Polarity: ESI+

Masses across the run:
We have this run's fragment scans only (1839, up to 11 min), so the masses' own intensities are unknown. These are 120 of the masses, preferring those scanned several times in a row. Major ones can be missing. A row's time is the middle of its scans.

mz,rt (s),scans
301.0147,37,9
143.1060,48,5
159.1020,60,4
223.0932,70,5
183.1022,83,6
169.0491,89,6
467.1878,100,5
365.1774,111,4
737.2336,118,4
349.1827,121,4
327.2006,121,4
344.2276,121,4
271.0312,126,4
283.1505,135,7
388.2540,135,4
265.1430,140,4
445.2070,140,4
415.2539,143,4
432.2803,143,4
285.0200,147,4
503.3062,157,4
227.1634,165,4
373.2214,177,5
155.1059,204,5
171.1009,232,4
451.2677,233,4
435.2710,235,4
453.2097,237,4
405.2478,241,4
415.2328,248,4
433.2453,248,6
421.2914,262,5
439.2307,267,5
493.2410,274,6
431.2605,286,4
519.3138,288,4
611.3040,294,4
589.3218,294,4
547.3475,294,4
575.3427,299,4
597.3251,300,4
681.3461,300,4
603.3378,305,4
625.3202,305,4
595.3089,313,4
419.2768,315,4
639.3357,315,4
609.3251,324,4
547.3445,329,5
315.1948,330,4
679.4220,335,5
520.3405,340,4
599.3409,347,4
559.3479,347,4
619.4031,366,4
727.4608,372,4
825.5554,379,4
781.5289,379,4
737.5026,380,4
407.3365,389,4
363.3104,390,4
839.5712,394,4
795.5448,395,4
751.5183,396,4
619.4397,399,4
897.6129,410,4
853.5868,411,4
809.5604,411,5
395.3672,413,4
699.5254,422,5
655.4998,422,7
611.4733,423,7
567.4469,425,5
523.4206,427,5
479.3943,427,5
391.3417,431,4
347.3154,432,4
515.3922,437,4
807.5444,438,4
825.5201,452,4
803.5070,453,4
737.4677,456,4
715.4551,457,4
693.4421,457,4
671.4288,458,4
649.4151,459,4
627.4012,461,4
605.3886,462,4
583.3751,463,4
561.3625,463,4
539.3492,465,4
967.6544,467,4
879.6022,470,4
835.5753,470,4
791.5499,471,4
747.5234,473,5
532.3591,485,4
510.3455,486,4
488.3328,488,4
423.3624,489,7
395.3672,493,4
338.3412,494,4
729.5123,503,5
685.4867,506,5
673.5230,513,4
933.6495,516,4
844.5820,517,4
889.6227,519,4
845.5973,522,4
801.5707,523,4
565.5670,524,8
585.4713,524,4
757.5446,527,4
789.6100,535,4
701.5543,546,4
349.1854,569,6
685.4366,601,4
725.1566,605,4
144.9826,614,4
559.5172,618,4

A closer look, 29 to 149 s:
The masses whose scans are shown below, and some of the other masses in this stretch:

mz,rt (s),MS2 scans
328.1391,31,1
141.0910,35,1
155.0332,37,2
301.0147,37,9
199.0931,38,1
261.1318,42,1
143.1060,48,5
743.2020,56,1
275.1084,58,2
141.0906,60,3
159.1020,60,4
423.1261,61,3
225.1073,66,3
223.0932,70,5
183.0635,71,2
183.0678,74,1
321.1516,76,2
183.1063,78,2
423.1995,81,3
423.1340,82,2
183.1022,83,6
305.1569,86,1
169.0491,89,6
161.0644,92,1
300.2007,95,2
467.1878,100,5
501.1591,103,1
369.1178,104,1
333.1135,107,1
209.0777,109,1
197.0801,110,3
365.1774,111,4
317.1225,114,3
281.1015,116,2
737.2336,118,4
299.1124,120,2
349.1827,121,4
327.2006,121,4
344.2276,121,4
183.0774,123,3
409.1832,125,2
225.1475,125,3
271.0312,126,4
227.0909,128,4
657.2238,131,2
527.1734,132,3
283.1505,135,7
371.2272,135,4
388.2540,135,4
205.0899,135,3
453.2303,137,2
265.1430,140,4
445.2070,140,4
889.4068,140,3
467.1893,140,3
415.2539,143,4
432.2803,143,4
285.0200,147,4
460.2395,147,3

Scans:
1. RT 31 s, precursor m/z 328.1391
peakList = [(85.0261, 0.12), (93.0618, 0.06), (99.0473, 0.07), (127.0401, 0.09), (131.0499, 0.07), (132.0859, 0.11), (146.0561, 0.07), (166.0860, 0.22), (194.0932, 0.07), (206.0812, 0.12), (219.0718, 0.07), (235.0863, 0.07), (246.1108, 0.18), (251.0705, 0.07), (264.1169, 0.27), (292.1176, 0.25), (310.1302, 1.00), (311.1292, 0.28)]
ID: Likely formula C15H21NO7 ([M+H]+, ion C15H22NO7+).

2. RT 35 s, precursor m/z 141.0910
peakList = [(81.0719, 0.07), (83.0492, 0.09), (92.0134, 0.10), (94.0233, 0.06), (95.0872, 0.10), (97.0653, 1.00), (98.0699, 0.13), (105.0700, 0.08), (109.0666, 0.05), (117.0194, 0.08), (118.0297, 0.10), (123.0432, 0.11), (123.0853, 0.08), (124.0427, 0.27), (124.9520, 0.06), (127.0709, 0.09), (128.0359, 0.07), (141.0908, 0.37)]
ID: Best ion formula, uncertain: C8H13O2+.
Peak formulas, by exact mass:
83.0492 C5H7O+ (loss of C3H6O)
97.0653 C6H9O+ (loss of C2H4O)
105.0700 C8H9+ (loss of 2 H2O)
141.0908 precursor

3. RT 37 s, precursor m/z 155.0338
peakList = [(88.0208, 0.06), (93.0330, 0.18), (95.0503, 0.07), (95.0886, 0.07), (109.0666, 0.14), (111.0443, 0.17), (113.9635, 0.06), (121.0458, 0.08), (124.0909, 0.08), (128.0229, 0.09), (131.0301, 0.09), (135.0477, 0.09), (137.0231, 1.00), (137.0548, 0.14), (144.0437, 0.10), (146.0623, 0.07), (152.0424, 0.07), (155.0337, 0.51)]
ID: Likely formula C7H6O4 ([M+H]+, ion C7H7O4+).
Candidates for C7H6O4 [M+H]+, with the chance of each:
6% 2-hydroxy-4-oxocyclohexa-1,5-diene-1-carboxylic acid, O=C1C=CC(C(=O)O)=C(O)C1
5% 3-acetyl-3H-pyran-2,6-dione, CC(=O)C1C=CC(=O)OC1=O
89% something else
Peak formulas, by exact mass:
93.0330 C6H5O+ (loss of CH2O3)
111.0443 C6H7O2+ (loss of CO2)
137.0231 C7H5O3+ (loss of H2O)
155.0337 precursor

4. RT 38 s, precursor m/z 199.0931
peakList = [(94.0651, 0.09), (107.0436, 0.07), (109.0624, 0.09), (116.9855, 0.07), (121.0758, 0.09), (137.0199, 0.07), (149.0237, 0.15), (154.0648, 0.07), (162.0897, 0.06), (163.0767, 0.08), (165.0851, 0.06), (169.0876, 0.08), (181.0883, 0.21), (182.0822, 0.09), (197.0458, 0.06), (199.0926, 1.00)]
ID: Best ion formula, uncertain: C8H16NaO4+. This scan alone may not settle the call.

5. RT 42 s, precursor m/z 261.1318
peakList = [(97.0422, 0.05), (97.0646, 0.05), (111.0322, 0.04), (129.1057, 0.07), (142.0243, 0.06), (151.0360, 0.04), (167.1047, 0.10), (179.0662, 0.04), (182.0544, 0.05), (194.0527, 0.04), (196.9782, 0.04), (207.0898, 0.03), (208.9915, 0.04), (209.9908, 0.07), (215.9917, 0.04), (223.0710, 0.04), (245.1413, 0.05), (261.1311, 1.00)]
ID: Best ion formula, uncertain: C10H22NaO6+. This ion alone may not settle the call.

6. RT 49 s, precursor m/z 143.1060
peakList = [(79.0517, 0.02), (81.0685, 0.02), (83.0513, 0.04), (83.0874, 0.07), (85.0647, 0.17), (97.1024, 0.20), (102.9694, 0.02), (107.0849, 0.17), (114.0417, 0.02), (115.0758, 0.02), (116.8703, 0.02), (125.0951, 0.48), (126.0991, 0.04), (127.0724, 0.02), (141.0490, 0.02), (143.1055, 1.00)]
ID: Likely formula C8H14O2 ([M+H]+, ion C8H15O2+). This scan alone may not settle the call.
Peak formulas, by exact mass:
85.0647 C5H9O+ (loss of C3H6O)
107.0849 C8H11+ (loss of 2 H2O)
125.0951 C8H13O+ (loss of H2O)
143.1055 precursor

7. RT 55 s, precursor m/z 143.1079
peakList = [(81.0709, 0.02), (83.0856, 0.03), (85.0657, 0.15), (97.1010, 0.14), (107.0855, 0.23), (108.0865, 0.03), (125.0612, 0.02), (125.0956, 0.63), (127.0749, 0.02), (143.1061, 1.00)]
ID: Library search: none. No formula scored well. Mass differences fit 2 H2O to 107.0855, CH2O2 to 97.1010. Fragments with one fitting formula: 125.0956 C8H13O+, 97.1010 C7H13+.

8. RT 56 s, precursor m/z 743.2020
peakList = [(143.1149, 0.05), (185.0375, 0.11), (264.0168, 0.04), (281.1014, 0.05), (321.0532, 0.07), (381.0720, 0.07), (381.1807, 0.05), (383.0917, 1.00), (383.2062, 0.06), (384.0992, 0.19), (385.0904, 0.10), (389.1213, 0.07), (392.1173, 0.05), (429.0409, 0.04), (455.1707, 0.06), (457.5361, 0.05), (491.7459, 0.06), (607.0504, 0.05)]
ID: Best ion formula, uncertain: C30H40NaO20+. This scan alone may not settle the call.
Peak formulas, by exact mass:
281.1014 C14H17O6+
383.2062 C20H31O7+
384.0992 C24H16O5+•
385.0904 C20H17O8+
389.1213 C20H21O8+
429.0409 C18H14NaO11+
455.1707 C16H32NaO13+

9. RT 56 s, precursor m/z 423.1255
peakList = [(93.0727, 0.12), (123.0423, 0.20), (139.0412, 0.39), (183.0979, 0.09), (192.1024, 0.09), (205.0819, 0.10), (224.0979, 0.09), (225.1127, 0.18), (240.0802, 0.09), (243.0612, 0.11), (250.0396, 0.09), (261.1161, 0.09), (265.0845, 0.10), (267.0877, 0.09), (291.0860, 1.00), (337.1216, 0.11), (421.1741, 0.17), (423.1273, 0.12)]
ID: Best ion formula, uncertain: C18H24NaO10+. This scan alone may not settle the call.
Peak formulas, by exact mass:
183.0979 C8H16NaO3+
205.0819 C10H14NaO3+
243.0612 C12H12NaO4+ (loss of C6H12O6)
265.0845 C17H13O3+
291.0860 C15H15O6+
423.1273 precursor

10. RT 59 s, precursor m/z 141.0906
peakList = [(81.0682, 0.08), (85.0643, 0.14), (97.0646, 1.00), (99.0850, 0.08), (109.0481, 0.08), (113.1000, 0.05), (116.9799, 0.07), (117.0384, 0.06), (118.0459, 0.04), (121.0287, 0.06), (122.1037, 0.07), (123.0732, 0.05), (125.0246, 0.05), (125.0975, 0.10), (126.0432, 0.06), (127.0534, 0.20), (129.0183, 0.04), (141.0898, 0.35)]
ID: Ion formula C8H13O2+; adduct and structure open. This scan alone may not settle the call.
Peak formulas, by exact mass:
85.0643 C5H9O+ (loss of C3H4O)
97.0646 C6H9O+ (loss of C2H4O)
141.0898 precursor

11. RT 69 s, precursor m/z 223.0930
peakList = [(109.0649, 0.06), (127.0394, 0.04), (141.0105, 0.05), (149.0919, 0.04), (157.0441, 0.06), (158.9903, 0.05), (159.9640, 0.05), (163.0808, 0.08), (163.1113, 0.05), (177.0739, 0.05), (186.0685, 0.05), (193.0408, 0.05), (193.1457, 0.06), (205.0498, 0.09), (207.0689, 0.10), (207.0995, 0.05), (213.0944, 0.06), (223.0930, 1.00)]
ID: Best ion formula, uncertain: C10H16NaO4+. This scan alone may not settle the call.

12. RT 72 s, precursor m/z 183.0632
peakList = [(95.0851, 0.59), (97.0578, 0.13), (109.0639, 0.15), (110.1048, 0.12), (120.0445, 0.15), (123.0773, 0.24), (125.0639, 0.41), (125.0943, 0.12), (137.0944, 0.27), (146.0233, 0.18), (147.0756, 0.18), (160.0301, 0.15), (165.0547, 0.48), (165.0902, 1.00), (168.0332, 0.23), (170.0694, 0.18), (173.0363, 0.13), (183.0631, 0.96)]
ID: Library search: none. No formula scored well. Fragments with one fitting formula: 95.0851 C7H11+.

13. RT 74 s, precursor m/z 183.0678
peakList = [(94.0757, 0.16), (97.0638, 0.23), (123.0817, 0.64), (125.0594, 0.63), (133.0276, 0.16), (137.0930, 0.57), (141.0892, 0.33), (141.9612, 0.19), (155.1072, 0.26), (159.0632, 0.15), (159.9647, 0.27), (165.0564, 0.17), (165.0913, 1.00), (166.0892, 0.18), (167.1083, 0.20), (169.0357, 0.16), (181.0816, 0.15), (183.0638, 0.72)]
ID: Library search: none. No formula scored well. Mass differences fit H2O to 165.0564.

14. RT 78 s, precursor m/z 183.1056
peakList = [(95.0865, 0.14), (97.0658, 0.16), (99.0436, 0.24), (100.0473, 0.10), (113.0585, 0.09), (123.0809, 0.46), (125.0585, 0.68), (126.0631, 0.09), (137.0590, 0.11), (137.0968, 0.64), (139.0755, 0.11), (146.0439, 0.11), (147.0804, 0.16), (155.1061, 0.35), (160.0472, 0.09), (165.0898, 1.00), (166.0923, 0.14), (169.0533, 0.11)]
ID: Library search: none. No formula scored well.

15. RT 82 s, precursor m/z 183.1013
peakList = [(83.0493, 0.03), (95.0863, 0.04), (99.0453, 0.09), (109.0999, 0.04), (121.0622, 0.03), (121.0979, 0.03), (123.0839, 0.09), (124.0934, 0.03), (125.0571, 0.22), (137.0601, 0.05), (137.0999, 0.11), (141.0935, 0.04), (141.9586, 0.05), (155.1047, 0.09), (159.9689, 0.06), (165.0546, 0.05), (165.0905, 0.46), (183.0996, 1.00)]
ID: Ion formula C10H15O3+; adduct and structure open. This scan alone may not settle the call.

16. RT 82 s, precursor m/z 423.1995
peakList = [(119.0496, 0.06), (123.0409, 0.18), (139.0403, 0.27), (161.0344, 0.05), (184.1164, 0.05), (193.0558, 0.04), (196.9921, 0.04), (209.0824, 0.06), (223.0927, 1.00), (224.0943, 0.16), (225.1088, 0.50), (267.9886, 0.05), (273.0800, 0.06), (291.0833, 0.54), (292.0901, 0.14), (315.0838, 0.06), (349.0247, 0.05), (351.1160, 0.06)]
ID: Best ion formula, uncertain: C20H32NaO8+. This scan alone may not settle the call.
Peak formulas, by exact mass:
119.0496 C8H7O+
123.0409 C5H8NaO2+
223.0927 C10H16NaO4+
225.1088 C10H18NaO4+ (loss of C10H14O4)
291.0833 C13H16NaO6+ (loss of C7H16O2)
292.0901 C13H17NaO6+•

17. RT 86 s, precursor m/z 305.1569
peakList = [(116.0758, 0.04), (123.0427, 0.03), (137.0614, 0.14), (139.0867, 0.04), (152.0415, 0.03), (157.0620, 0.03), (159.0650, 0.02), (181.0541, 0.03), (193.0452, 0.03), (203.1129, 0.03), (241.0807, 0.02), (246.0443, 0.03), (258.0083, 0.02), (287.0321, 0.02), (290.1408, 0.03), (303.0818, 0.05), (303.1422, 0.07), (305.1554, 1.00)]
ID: Ion formula C12H26NaO7+; adduct and structure open. This ion alone may not settle the call.

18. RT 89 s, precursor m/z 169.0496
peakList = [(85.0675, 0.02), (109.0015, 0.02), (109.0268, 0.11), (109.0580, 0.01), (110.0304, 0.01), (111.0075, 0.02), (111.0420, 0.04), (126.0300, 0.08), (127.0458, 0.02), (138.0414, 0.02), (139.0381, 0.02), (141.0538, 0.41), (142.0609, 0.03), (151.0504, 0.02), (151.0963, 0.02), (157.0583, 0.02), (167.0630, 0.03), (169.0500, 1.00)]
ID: Likely formula C8H8O4 ([M+H]+, ion C8H9O4+). This scan alone may not settle the call.
Candidates for C8H8O4 [M+H]+, with the chance of each:
7% 2,6-Dimethoxyquinone, COC1=CC(=O)C=C(OC)C1=O
5% 3-methoxy-5-methylcyclohex-5-ene-1,2,4-trione, COC1C(=O)C(=O)C=C(C)C1=O
3% 3,5-dihydroxy-4-methoxybenzaldehyde, COc1c(O)cc(C=O)cc1O
85% something else
Peak formulas, by exact mass:
111.0075 C5H3O3+ (loss of C3H6O)
126.0300 C6H6O3+•
139.0381 C7H7O3+ (loss of CH2O)
141.0538 C7H9O3+ (loss of CO)
169.0500 precursor

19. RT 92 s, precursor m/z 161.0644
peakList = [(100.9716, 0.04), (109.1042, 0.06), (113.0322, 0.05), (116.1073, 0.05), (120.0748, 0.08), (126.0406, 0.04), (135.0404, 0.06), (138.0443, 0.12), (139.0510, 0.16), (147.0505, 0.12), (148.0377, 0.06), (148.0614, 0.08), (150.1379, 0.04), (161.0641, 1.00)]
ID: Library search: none. No formula scored well.

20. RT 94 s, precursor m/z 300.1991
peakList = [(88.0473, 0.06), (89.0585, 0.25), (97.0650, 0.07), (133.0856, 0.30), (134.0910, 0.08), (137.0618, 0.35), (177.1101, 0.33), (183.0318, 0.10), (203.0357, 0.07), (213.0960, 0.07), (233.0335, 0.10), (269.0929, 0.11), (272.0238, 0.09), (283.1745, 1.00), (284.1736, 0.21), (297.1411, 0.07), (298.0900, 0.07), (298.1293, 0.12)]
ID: Best ion formula, uncertain: C16H30NO2S+. This scan alone may not settle the call.

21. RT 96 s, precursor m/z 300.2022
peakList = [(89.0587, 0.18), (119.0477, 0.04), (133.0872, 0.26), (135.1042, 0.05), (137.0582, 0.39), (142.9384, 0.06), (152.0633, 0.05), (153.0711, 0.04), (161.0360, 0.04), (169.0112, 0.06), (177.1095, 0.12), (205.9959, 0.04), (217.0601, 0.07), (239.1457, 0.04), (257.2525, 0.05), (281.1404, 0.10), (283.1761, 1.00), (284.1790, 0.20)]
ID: Best ion formula, uncertain: C12H30NO7+. This scan alone may not settle the call.

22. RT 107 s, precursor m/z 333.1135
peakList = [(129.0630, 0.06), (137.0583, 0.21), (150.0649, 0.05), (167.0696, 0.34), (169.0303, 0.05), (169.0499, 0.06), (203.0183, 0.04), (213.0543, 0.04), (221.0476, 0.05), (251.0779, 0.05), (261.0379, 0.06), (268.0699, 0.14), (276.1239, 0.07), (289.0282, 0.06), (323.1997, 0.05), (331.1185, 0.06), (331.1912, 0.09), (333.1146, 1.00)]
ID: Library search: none. No formula scored well. Fragments with one fitting formula: 150.0649 C7H8N3O+.

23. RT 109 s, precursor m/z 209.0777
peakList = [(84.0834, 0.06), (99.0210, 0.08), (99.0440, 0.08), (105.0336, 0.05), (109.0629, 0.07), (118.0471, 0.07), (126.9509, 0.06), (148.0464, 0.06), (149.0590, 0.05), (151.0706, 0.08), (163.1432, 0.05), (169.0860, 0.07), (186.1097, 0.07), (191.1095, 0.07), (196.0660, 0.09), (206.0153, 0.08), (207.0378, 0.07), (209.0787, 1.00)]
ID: Best ion formula, uncertain: C9H14NaO4+. This scan alone may not settle the call.

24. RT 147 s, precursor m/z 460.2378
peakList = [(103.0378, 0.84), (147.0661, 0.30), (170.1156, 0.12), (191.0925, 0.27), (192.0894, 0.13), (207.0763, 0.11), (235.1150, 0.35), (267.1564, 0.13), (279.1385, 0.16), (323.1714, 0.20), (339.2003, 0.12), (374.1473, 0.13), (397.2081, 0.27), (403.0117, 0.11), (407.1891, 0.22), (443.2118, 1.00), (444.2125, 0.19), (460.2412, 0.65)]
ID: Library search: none. No formula scored well. Fragments with one fitting formula: 147.0661 C7H7N4+.

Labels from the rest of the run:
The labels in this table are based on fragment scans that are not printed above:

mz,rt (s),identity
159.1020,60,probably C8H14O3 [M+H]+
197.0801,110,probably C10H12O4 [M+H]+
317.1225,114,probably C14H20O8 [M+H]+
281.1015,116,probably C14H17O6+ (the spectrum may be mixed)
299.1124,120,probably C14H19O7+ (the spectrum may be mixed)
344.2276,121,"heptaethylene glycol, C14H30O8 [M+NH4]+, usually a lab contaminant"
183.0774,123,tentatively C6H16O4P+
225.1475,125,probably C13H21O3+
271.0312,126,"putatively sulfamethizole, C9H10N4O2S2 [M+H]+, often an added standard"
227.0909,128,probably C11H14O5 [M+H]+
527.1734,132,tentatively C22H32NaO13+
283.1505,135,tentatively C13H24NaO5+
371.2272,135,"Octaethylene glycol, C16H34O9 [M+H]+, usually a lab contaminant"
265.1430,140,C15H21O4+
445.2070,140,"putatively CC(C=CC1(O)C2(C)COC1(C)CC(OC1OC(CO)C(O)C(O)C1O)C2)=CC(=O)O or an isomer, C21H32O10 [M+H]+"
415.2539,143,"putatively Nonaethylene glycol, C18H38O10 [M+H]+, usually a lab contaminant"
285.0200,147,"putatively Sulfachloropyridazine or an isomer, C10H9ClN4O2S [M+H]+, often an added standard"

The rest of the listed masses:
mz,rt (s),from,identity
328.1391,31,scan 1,probably C15H21NO7 [M+H]+
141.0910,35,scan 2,tentatively C8H13O2+
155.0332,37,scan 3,probably C7H6O4 [M+H]+
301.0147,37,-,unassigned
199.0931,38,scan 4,tentatively C8H16NaO4+
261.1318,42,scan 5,tentatively C10H22NaO6+
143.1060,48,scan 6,probably C8H14O2 [M+H]+
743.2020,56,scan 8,tentatively C30H40NaO20+
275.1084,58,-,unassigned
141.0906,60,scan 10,probably C8H13O2+
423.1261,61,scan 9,tentatively C18H24NaO10+
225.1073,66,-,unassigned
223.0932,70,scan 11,tentatively C10H16NaO4+
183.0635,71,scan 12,unassigned
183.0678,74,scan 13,unassigned
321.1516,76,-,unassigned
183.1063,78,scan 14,unassigned
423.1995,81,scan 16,tentatively C20H32NaO8+
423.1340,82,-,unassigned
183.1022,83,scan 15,probably C10H15O3+
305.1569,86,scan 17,probably C12H26NaO7+
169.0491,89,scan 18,probably C8H8O4 [M+H]+
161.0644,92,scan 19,unassigned
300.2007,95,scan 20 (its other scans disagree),tentatively C16H30NO2S+
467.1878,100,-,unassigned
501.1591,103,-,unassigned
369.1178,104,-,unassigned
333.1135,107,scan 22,unassigned
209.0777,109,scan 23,tentatively C9H14NaO4+
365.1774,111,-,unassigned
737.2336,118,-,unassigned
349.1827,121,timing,"probably [M+Na]+ of the molecule that gives 344.2276 (heptaethylene glycol), usually a lab contaminant"
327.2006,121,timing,"probably [M+H]+ of the molecule that gives 344.2276 (heptaethylene glycol), usually a lab contaminant"
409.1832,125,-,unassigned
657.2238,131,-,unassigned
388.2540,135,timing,"probably [M+NH4]+ of the molecule that gives 371.2272 (Octaethylene glycol), usually a lab contaminant"
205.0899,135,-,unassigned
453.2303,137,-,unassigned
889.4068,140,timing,probably [2M+H]+ of the molecule that gives 445.2070 (C21H32O10)
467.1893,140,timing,probably [M+Na]+ of the molecule that gives 445.2070 (C21H32O10)
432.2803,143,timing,"probably [M+NH4]+ of the molecule that gives 415.2539 (putatively Nonaethylene glycol), usually a lab contaminant"
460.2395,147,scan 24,unassigned

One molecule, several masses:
- At 121 s, 3 masses probably come from one molecule, heptaethylene glycol (C14H30O8), usually a lab contaminant: 344.2276 [M+NH4]+, 327.2006 [M+H]+ and 349.1827 [M+Na]+.
- At 135 s, 2 masses probably come from one molecule, Octaethylene glycol (C16H34O9), usually a lab contaminant: 371.2272 [M+H]+ and 388.2540 [M+NH4]+.
- At 140 s, 3 masses probably come from one molecule, putatively CC(C=CC1(O)C2(C)COC1(C)CC(OC1OC(CO)C(O)C(O)C1O)C2)=CC(=O)O or an isomer (C21H32O10): 445.2070 [M+H]+, 467.1893 [M+Na]+ and 889.4068 [2M+H]+.
- At 143 s, 2 masses probably come from one molecule, putatively Nonaethylene glycol (C18H38O10), usually a lab contaminant: 415.2539 [M+H]+ and 432.2803 [M+NH4]+.